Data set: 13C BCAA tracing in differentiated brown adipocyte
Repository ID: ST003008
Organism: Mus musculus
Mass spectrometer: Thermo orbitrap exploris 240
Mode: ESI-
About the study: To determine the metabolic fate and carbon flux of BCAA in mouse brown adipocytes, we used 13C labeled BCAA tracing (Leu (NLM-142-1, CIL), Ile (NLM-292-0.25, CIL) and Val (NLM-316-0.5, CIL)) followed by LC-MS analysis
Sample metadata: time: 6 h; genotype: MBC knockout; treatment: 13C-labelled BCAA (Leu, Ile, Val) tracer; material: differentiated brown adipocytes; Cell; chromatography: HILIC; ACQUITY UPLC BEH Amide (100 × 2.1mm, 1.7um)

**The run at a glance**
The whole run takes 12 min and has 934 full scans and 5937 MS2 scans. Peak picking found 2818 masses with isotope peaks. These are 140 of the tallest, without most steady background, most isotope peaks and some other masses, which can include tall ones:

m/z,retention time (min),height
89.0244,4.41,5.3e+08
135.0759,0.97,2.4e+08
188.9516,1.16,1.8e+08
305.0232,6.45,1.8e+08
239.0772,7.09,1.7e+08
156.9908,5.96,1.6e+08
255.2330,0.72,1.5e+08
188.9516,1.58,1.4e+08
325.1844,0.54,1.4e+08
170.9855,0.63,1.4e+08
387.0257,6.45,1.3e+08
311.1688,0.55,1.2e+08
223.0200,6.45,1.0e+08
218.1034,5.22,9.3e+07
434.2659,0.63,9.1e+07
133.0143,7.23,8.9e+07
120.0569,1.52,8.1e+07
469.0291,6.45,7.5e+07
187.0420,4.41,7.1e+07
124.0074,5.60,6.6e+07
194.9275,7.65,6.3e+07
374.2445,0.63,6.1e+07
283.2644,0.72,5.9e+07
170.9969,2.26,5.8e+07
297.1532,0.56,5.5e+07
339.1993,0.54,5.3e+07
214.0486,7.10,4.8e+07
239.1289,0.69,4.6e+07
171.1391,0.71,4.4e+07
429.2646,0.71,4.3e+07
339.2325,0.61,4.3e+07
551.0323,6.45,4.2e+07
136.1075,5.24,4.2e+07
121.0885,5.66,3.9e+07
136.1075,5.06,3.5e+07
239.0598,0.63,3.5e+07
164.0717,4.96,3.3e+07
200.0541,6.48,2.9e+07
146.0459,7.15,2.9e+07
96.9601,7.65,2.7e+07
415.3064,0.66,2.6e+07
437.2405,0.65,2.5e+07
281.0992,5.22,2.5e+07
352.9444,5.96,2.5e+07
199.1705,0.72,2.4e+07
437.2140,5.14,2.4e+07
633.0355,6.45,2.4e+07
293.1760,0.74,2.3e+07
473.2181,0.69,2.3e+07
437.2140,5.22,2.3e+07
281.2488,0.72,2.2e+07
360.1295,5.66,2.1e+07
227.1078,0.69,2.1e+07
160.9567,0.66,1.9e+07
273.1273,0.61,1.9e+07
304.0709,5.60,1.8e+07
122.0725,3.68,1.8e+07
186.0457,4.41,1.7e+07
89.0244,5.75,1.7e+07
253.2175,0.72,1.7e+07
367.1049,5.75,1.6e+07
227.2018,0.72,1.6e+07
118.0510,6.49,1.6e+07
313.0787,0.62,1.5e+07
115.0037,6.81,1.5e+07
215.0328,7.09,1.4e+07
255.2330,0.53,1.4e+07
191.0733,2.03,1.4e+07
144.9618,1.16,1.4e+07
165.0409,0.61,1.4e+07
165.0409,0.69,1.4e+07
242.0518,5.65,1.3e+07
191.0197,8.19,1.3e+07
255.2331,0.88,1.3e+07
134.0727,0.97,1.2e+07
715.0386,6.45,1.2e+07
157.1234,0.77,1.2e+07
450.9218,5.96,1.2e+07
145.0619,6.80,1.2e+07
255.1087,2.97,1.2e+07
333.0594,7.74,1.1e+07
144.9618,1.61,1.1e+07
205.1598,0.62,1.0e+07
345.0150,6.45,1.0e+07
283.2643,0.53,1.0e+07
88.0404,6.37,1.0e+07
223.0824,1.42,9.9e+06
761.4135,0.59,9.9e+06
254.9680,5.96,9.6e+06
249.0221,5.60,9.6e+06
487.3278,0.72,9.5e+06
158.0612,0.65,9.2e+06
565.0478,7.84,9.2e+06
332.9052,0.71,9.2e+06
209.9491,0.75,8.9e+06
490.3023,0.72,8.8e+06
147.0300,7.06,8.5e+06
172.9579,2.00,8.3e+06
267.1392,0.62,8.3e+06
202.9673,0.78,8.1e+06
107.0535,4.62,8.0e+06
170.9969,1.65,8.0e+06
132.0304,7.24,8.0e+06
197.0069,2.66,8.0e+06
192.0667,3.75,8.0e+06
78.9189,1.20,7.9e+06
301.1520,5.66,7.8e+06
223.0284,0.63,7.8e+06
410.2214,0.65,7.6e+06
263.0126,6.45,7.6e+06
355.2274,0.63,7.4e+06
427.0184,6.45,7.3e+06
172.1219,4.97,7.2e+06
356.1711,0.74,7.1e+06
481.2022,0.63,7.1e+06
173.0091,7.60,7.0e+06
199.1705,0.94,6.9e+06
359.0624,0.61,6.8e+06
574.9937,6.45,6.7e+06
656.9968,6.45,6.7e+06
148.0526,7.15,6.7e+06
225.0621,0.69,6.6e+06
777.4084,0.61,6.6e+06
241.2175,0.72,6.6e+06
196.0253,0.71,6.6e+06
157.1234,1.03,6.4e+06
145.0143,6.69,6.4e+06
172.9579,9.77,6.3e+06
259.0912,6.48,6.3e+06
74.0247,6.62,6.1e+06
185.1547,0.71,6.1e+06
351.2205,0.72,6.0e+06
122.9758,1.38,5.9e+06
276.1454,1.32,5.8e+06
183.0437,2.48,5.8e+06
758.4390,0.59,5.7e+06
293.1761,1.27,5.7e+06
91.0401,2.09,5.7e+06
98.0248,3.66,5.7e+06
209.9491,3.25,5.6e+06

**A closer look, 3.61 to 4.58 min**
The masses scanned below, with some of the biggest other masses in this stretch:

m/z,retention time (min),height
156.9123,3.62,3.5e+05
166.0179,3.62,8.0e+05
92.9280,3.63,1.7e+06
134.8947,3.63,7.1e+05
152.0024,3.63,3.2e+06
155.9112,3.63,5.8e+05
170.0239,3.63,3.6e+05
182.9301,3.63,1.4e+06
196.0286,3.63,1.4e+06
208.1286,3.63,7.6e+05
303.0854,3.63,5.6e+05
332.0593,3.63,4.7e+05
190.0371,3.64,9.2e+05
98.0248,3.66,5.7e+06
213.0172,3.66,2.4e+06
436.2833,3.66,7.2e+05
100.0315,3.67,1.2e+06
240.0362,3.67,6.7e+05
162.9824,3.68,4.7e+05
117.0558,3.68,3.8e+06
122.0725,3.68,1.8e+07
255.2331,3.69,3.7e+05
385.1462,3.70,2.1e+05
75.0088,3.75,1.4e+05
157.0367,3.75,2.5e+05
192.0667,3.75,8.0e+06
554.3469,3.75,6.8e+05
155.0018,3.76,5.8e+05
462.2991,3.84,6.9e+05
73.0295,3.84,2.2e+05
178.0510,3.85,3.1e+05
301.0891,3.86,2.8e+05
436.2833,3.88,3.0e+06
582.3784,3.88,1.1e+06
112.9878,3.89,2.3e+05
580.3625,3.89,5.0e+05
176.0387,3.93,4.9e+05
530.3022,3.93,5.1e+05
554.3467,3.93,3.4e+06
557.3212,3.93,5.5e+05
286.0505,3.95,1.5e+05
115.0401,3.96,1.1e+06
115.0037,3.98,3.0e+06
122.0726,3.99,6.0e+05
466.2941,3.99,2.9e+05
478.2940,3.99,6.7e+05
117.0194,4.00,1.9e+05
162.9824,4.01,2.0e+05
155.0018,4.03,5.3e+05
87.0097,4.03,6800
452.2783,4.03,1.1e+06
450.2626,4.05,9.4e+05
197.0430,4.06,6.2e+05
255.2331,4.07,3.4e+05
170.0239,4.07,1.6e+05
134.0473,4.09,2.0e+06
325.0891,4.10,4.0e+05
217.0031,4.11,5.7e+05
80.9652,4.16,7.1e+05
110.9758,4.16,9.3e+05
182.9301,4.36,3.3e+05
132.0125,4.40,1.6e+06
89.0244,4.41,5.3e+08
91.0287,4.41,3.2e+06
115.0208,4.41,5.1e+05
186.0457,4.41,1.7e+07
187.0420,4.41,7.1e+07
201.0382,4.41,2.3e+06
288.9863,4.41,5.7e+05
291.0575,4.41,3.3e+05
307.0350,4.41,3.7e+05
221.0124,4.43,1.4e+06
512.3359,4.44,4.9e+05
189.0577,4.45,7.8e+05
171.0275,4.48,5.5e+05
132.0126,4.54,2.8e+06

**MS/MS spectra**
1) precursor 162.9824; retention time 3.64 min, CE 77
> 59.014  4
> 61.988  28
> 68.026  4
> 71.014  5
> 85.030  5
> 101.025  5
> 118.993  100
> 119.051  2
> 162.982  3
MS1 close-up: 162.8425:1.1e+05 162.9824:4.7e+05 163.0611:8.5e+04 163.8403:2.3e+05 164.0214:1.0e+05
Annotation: Tentative composition C3F5O2-. Estimated probability 0.87.
Fragment ions:
  m/z 162.982 precursor
  m/z 118.993 C2F5- loss of CO2

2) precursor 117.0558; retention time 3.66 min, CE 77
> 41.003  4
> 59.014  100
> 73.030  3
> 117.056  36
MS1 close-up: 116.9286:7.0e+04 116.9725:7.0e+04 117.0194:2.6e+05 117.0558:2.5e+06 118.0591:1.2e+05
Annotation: Tentatively 3-hydroxyisovaleric acid, CC(C)(O)CC(=O)O (C5H10O3, [M-H]-). Estimated probability 0.68.
Fragment ions:
  m/z 117.056 precursor
  m/z 59.014 C2H3O2- loss of C3H6O
Candidates for C5H10O3 [M-H]-, with the chance of each:
  0.68 3-hydroxyisovaleric acid, CC(C)(O)CC(=O)O
  0.05 3-hydroxypentanoic acid, CCC(O)CC(=O)O
  0.27 none of these

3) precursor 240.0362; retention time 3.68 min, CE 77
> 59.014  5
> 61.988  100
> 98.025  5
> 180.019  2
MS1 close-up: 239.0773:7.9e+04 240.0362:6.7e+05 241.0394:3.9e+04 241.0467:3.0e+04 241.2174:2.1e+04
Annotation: Tentative composition C6H10NO9-. Estimated probability 0.66.
Fragment ions:
  m/z 98.025 C4H4NO2-
  m/z 59.014 C2H3O2-

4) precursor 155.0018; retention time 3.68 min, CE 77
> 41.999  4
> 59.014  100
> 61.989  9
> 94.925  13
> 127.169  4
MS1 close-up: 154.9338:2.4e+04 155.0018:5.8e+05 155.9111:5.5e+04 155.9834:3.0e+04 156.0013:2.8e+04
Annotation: Tentative composition C3H7O5S-. A better scan would help confirm this. Estimated probability 0.72.
Fragment ions:
  m/z 59.014 C2H3O2- loss of CH4O3S

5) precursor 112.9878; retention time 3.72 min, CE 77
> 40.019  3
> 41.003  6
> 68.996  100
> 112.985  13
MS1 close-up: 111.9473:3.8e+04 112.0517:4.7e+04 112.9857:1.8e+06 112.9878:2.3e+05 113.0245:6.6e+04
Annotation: Likely formula C4H2O4 ([M-H]-, ion C4HO4-).

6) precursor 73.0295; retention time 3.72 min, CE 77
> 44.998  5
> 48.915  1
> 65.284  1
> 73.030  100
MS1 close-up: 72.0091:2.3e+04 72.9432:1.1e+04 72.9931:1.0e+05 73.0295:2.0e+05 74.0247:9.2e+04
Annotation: Ion formula C3H5O2-; adduct and structure open. A better scan would help confirm this. Estimated probability 0.98.
Fragment ions:
  m/z 73.030 precursor
  m/z 44.998 CHO2- loss of C2H4
Candidates for C3H6O2 [M-H]-, with the chance of each:
  0.29 propionate, CCC(=O)O
  0.71 none of these

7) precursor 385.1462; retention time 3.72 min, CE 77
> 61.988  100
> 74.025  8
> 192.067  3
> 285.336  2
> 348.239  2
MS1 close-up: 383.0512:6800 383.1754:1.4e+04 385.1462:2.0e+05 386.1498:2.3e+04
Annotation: Low-mass fragments fit 74.025 C2H4NO2-. Candidate ion formulas, none certain: C13H25N2O11-, score 0.79. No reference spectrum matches.

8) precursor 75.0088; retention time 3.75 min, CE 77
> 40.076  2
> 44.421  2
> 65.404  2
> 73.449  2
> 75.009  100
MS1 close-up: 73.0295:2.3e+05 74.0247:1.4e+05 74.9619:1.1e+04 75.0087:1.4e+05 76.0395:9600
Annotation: Ion formula C2H3O3-; adduct and structure open. A better scan would help confirm this.

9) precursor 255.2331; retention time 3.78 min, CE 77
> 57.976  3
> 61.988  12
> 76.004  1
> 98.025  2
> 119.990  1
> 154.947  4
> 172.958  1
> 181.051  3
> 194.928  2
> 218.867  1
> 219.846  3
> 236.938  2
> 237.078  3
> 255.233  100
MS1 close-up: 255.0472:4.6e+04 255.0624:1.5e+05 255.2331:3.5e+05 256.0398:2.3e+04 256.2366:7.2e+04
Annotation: Tentative composition C16H31O2-.

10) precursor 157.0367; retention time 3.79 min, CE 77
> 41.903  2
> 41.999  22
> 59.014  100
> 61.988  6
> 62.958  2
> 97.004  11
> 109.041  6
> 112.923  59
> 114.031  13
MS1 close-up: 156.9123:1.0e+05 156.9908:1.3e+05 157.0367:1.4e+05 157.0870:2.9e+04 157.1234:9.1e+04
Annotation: Ion formula C4H5N4O3-; adduct and structure open. Estimated probability 1.00.
Fragment ions:
  m/z 114.031 C3H4N3O2- loss of HNCO
  m/z 97.004 C3HN2O2- loss of CH4N2O
  m/z 59.014 C2H3O2- loss of C2H2N4O
  m/z 41.999 CNO-

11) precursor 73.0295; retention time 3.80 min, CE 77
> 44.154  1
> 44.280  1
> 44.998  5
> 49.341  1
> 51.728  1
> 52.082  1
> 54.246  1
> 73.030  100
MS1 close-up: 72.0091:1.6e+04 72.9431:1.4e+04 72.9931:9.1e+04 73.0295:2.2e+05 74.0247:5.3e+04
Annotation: Ion formula C3H5O2-; adduct and structure open. A better scan would help confirm this.

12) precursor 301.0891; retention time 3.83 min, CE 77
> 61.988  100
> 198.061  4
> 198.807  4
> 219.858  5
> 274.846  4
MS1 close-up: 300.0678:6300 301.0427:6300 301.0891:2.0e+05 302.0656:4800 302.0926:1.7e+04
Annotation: Candidate ion formulas, none certain: C8H17N2O10-, score 0.60. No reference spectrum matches.

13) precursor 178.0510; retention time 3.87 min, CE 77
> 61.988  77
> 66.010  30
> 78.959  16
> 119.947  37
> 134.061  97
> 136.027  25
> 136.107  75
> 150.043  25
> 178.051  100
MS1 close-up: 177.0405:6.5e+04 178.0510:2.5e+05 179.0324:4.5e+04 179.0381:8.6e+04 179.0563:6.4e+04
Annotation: Ion formula C9H8NO3-; adduct and structure open.

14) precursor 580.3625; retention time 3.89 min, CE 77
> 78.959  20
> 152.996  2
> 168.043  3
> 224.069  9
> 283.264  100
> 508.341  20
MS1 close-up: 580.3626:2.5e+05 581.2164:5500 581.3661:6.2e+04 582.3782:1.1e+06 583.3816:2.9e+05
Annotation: Ion formula C28H55NO9P-; adduct and structure open. Estimated probability 1.00.
Fragment ions:
  m/z 508.341 C25H51NO7P- loss of C3H4O2
  m/z 283.264 C18H35O2-
  m/z 224.069 C7H15NO5P-
  m/z 78.959 O3P-

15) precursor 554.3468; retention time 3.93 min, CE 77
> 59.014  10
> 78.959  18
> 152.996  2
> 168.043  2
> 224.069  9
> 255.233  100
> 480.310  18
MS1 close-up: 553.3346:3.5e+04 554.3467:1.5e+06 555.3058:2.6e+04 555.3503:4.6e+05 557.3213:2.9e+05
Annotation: Ion formula C26H53NO9P-; adduct and structure open. Estimated probability 1.00.
Fragment ions:
  m/z 480.310 C23H47NO7P- loss of C3H6O2
  m/z 255.233 C16H31O2-
  m/z 224.069 C7H15NO5P-
  m/z 78.959 O3P-
  m/z 59.014 C2H3O2-

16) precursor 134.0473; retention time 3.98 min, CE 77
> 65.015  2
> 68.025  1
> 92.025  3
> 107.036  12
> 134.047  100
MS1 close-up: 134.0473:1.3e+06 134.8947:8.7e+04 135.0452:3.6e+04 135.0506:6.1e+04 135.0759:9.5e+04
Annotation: C5H5N5, seen as [M-H]-; assigned to Adenine, Nc1nc[nH]c2ncnc1-2. Estimated probability 0.95.
Fragment ions:
  m/z 134.047 precursor
  m/z 107.036 C4H3N4- loss of HCN
  m/z 92.025 C4H2N3- loss of CH2N2
  m/z 65.015 C3HN2- loss of C2H3N3
Candidates for C5H5N5 [M-H]-, with the chance of each:
  0.95 Adenine, Nc1nc[nH]c2ncnc1-2
  0.05 none of these

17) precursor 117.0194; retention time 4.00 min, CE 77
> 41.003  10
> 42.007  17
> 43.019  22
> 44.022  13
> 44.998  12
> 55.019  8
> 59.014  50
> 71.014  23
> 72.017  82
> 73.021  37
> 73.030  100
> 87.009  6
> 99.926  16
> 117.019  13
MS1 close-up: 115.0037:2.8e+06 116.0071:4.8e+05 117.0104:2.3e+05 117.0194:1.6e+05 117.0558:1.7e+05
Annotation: Ion formula C4H5O4-; adduct and structure open. Estimated probability 1.00.
Fragment ions:
  m/z 117.019 precursor
  m/z 87.009 C3H3O3- loss of CH2O
  m/z 73.030 C3H5O2- loss of CO2
  m/z 71.014 C3H3O2- loss of CH2O2
  m/z 59.014 C2H3O2- loss of C2H2O2
  m/z 55.019 C3H3O- loss of CH2O3
  m/z 44.998 CHO2- loss of C3H4O2
  m/z 43.019 C2H3O- loss of C2H2O3
  m/z 41.003 C2HO- loss of C2H4O3

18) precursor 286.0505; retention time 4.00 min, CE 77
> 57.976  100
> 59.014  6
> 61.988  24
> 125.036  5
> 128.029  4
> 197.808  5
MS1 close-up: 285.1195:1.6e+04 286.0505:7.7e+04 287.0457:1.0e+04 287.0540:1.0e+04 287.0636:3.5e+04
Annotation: Ion formula C10H12N3O5S-; adduct and structure open. Estimated probability 0.94.
Fragment ions:
  m/z 125.036 C5H5N2O2-
  m/z 59.014 C2H3O2-
  m/z 57.976 CNS-

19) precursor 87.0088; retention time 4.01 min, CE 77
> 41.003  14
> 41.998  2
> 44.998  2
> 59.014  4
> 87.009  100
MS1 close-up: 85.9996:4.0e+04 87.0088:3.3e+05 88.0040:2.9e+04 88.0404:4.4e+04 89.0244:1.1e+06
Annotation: Ion formula C3H3O3-; adduct and structure open. Estimated probability 1.00.
Fragment ions:
  m/z 87.009 precursor
  m/z 59.014 C2H3O2- loss of CO
  m/z 44.998 CHO2- loss of C2H2O
  m/z 41.003 C2HO- loss of CH2O2

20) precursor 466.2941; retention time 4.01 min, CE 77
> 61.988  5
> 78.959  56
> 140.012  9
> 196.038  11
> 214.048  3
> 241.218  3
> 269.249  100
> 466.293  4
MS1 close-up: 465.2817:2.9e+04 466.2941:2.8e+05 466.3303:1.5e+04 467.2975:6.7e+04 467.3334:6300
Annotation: [M-H]- of LPE 17:0, C22H46NO7P (rule-based lipid annotation). Branching and the place of the chain on the backbone are not determined.
Fragment ions:
  m/z 466.293 precursor
  m/z 269.249 C17H33O2-
  m/z 196.038 C5H11NO5P-
  m/z 140.012 C2H7NO4P-
  m/z 78.959 O3P-

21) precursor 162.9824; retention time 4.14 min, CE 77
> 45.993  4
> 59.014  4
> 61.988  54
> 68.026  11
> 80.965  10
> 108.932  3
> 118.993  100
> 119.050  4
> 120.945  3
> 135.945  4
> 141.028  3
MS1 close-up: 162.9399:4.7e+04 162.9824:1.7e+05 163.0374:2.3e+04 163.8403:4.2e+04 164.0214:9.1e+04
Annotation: Tentative composition C3F5O2-. Estimated probability 0.87.
Fragment ions:
  m/z 118.993 C2F5- loss of CO2

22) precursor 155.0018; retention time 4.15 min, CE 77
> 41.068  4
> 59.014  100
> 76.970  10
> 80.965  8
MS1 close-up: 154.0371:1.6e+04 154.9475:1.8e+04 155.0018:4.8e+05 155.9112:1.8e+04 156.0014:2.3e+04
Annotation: Tentative composition C3H7O5S-. A better scan would help confirm this. Estimated probability 0.83.
Fragment ions:
  m/z 80.965 HO3S- loss of C3H6O2
  m/z 76.970 CHO2S- loss of C2H6O3
  m/z 59.014 C2H3O2- loss of CH4O3S

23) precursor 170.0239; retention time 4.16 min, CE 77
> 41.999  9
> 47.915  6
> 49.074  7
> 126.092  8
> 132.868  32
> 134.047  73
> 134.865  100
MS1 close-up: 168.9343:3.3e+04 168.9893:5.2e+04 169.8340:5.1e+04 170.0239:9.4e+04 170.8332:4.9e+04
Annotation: Elutes with scan 16, and the two masses fit one molecule, C5H5N5, as [M-H]- there and [M+Cl]- here. The ion is then C5H5ClN5-.

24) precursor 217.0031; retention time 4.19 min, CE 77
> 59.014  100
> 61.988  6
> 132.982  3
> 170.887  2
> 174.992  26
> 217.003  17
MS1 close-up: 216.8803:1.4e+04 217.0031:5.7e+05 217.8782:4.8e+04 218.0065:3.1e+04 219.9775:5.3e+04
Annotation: Precursor loses C2H2O to 174.992. Low-mass fragments fit 59.014 C2H3O2-. Candidate ion formulas, none certain: C4H11O6P2-, score 0.11. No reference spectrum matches.

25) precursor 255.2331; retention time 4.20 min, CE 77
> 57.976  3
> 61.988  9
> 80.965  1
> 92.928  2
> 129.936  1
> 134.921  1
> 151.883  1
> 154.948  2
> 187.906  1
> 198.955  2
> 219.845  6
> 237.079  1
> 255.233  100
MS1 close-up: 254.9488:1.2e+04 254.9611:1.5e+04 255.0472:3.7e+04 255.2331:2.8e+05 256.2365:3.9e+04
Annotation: Tentative composition C16H31O2-.

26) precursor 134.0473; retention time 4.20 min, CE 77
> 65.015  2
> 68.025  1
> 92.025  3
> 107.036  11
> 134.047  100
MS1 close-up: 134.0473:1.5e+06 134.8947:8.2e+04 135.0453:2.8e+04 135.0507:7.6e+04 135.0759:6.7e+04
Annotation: Likely Adenine, Nc1nc[nH]c2ncnc1-2 or a close isomer (C5H5N5, [M-H]-). Estimated probability 0.75.
Fragment ions:
  m/z 134.047 precursor
  m/z 107.036 C4H3N4- loss of HCN
  m/z 92.025 C4H2N3- loss of CH2N2
  m/z 65.015 C3HN2- loss of C2H3N3
Candidates for C5H5N5 [M-H]-, with the chance of each:
  0.47 Adenine, Nc1nc[nH]c2ncnc1-2
  0.53 none of these

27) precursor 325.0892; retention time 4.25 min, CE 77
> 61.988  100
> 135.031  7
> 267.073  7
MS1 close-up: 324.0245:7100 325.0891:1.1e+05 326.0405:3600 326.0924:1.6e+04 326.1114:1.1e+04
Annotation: Candidate ion formulas, none certain: C10H17N2O10-, score 0.63. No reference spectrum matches.

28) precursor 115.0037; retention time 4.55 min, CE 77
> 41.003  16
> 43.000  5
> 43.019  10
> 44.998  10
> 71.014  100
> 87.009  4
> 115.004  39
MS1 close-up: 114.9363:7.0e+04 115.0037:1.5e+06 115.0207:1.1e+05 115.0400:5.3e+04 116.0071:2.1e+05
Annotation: Likely formula C4H4O4 ([M-H]-, ion C4H3O4-). Estimated probability 1.00.
Fragment ions:
  m/z 115.004 precursor
  m/z 71.014 C3H3O2- loss of CO2
  m/z 44.998 CHO2- loss of C3H2O2
  m/z 43.019 C2H3O- loss of C2O3
  m/z 41.003 C2HO- loss of C2H2O3

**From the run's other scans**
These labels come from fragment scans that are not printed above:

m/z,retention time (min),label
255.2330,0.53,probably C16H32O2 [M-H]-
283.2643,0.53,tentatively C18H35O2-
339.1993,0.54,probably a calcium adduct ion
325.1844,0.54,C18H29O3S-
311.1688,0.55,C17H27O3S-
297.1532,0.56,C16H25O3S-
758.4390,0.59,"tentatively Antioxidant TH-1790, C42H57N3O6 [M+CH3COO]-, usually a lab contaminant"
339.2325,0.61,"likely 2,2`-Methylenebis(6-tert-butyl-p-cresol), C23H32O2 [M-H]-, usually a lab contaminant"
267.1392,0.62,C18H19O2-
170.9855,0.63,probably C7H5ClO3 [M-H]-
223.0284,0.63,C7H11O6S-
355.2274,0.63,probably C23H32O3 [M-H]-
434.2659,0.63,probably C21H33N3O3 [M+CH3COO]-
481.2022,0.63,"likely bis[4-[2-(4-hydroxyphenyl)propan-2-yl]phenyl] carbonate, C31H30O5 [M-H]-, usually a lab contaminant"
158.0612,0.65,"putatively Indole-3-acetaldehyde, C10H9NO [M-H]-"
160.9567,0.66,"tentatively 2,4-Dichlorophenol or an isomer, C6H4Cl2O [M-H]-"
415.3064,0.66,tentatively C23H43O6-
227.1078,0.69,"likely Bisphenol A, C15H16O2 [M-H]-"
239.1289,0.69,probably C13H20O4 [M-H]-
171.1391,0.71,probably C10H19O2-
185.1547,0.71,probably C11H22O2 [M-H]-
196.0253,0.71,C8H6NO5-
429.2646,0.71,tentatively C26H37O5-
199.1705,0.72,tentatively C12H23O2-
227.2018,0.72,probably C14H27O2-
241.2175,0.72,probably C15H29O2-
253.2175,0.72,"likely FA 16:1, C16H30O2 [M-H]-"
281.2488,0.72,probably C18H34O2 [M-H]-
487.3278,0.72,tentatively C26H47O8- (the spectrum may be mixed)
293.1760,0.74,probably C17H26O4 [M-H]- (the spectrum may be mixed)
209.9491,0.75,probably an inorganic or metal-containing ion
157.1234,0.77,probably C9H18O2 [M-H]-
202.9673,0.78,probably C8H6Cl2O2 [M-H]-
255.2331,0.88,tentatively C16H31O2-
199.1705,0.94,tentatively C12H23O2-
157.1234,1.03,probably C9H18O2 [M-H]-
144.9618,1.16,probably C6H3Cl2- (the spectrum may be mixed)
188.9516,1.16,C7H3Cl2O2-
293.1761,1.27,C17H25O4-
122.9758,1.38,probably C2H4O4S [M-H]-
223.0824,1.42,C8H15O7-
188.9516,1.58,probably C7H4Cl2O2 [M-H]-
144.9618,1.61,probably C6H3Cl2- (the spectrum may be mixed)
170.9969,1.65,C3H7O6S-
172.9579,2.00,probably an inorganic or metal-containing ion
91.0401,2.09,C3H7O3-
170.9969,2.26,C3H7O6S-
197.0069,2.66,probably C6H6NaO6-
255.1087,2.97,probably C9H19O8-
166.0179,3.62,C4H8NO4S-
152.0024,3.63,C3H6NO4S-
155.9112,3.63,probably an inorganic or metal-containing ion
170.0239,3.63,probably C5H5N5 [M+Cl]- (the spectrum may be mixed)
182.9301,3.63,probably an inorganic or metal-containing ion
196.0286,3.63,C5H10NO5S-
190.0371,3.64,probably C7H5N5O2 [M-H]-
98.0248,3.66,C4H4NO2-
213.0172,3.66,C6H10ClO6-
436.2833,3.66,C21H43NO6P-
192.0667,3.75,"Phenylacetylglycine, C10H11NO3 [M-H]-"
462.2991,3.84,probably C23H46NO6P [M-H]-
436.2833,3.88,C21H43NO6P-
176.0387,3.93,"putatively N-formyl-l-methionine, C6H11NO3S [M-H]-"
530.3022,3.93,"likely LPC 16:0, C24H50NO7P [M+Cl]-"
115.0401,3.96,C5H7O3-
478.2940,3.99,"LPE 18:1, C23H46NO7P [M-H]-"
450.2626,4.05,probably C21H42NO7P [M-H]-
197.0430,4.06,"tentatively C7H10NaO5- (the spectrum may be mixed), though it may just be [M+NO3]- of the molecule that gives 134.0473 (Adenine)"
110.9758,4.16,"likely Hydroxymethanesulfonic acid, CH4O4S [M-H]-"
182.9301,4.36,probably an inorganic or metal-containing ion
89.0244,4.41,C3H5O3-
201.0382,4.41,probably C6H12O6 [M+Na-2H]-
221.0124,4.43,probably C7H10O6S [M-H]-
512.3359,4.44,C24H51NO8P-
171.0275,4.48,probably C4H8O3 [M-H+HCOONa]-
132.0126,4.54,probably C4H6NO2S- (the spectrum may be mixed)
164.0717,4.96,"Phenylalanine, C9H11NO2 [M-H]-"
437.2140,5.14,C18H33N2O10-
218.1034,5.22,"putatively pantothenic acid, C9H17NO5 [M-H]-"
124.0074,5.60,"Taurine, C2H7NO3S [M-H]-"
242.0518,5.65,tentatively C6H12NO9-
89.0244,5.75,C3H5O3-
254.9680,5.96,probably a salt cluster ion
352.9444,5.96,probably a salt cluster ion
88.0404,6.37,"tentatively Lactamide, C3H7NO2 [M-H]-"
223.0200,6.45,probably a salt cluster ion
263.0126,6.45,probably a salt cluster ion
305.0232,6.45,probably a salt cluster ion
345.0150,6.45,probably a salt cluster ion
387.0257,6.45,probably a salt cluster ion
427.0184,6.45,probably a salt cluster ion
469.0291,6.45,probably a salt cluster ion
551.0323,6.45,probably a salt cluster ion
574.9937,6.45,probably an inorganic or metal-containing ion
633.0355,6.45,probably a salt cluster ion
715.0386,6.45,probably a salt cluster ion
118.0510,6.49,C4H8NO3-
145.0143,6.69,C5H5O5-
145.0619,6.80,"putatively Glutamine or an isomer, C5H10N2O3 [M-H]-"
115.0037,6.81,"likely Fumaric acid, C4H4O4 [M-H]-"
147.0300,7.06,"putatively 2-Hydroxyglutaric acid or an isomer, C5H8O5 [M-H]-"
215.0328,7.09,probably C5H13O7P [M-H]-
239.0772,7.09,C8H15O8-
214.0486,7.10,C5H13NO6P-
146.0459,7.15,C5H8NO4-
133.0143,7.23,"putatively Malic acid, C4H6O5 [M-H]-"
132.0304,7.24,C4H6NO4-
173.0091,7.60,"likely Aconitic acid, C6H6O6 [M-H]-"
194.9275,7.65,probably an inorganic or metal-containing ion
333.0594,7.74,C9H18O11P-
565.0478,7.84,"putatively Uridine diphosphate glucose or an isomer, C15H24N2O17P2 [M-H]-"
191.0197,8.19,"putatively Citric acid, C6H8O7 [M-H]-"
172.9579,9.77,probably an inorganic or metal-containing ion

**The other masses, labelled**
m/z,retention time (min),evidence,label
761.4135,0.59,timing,"probably [M+NO3]- of the molecule that gives 758.4390 (tentatively Antioxidant TH-1790), usually a lab contaminant"
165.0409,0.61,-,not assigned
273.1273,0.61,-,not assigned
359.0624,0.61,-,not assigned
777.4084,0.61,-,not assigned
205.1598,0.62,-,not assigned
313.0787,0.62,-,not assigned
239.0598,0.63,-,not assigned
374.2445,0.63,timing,probably [M-H]- of the molecule that gives 434.2659 (C21H33N3O3)
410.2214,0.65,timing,probably [M+Cl]- of the molecule that gives 434.2659 (C21H33N3O3)
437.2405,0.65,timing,probably [M+NO3]- of the molecule that gives 434.2659 (C21H33N3O3)
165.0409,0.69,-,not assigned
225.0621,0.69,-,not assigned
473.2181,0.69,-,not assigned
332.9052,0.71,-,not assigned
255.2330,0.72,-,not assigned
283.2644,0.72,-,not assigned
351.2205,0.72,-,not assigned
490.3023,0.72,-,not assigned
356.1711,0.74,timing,probably [M+NO3]- of the molecule that gives 293.1760 (C17H26O4)
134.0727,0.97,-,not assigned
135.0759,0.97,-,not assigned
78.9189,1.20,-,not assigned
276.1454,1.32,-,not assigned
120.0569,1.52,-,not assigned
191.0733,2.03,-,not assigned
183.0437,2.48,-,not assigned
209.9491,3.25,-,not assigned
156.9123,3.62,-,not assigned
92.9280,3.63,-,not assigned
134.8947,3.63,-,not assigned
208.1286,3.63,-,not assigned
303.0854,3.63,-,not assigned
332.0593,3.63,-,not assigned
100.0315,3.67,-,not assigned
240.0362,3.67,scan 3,tentatively C6H10NO9-
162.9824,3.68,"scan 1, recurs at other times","tentatively C3F5O2- (perhaps background, or a peak's tail)"
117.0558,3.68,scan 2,"tentatively 3-hydroxyisovaleric acid, C5H10O3 [M-H]-"
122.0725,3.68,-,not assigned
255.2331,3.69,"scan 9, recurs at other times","tentatively C16H31O2- (perhaps background, or a peak's tail)"
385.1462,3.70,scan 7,not assigned
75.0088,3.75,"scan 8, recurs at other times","probably C2H3O3- (perhaps background, or a peak's tail)"
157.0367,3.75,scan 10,C4H5N4O3-
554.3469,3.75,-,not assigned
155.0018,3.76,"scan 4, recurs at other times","tentatively C3H7O5S- (perhaps background, or a peak's tail)"
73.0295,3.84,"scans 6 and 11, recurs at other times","probably C3H5O2- (perhaps background, or a peak's tail)"
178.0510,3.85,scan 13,probably C9H8NO3-
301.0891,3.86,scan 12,not assigned
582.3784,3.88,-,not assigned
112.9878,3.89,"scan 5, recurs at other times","probably C4H2O4 [M-H]- (perhaps background, or a peak's tail)"
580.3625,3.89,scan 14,C28H55NO9P-
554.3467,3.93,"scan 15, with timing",probably [M+CH3COO]- of the molecule that gives 530.3022 (likely LPC 16:0)
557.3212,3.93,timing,probably [M+NO3]- of the molecule that gives 530.3022 (likely LPC 16:0)
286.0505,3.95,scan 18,C10H12N3O5S-
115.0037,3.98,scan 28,probably C4H4O4 [M-H]-
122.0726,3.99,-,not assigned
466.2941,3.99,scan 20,"LPE 17:0, C22H46NO7P [M-H]-"
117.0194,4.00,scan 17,C4H5O4-
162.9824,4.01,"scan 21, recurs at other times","tentatively C3F5O2- (perhaps background, or a peak's tail)"
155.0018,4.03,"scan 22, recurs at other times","tentatively C3H7O5S- (perhaps background, or a peak's tail)"
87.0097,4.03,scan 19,C3H3O3-
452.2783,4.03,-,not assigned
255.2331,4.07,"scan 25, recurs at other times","tentatively C16H31O2- (perhaps background, or a peak's tail)"
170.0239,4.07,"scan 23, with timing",probably [M+Cl]- of the molecule that gives 134.0473 (Adenine)
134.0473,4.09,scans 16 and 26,"Adenine, C5H5N5 [M-H]-"
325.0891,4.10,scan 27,not assigned
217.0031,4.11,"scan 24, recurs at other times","not assigned (perhaps background, or a peak's tail)"
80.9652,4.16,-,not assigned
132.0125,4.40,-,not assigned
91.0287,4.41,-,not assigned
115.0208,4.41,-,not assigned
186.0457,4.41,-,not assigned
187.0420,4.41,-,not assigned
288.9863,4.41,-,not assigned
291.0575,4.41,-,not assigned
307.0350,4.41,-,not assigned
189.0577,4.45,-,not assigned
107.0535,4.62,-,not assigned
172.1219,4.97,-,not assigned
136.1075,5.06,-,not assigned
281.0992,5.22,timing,probably [M+NO3]- of the molecule that gives 218.1034 (putatively pantothenic acid)
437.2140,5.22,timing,probably [2M-H]- of the molecule that gives 218.1034 (putatively pantothenic acid)
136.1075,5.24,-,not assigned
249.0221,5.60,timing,probably [2M-H]- of the molecule that gives 124.0074 (Taurine)
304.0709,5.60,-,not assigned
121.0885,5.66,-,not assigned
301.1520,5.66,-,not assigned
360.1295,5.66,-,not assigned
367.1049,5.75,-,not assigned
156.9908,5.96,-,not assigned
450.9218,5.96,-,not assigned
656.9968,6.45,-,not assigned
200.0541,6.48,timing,probably [M-H+CH3COONa]- of the molecule that gives 118.0510 (C4H9NO3)
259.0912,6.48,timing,probably [2M+Na-2H]- of the molecule that gives 118.0510 (C4H9NO3)
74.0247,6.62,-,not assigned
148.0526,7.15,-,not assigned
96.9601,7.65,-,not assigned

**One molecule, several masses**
- At 0.59 min, 2 masses probably come from one molecule, tentatively Antioxidant TH-1790 (C42H57N3O6), usually a lab contaminant: 758.4390 [M+CH3COO]- and 761.4135 [M+NO3]-.
- At 0.63 min, 4 masses probably come from one molecule, C21H33N3O3: 434.2659 [M+CH3COO]-, 374.2445 [M-H]-, 410.2214 [M+Cl]- and 437.2405 [M+NO3]-.
- At 0.74 min, 2 masses probably come from one molecule, C17H26O4: 293.1760 [M-H]- and 356.1711 [M+NO3]-.
- At 3.93 min, 3 masses probably come from one molecule, likely LPC 16:0 (C24H50NO7P): 530.3022 [M+Cl]-, 554.3467 [M+CH3COO]- and 557.3212 [M+NO3]-.
- At 4.09 min, 2 masses probably come from one molecule, Adenine (C5H5N5): 134.0473 [M-H]- and 170.0239 [M+Cl]-.
- At 5.22 min, 3 masses probably come from one molecule, putatively pantothenic acid (C9H17NO5): 218.1034 [M-H]-, 281.0992 [M+NO3]- and 437.2140 [2M-H]-.
- At 5.60 min, 2 masses probably come from one molecule, Taurine (C2H7NO3S): 124.0074 [M-H]- and 249.0221 [2M-H]-.
- At 6.49 min, 3 masses probably come from one molecule, C4H9NO3: 118.0510 [M-H]-, 200.0541 [M-H+CH3COONa]- and 259.0912 [2M+Na-2H]-.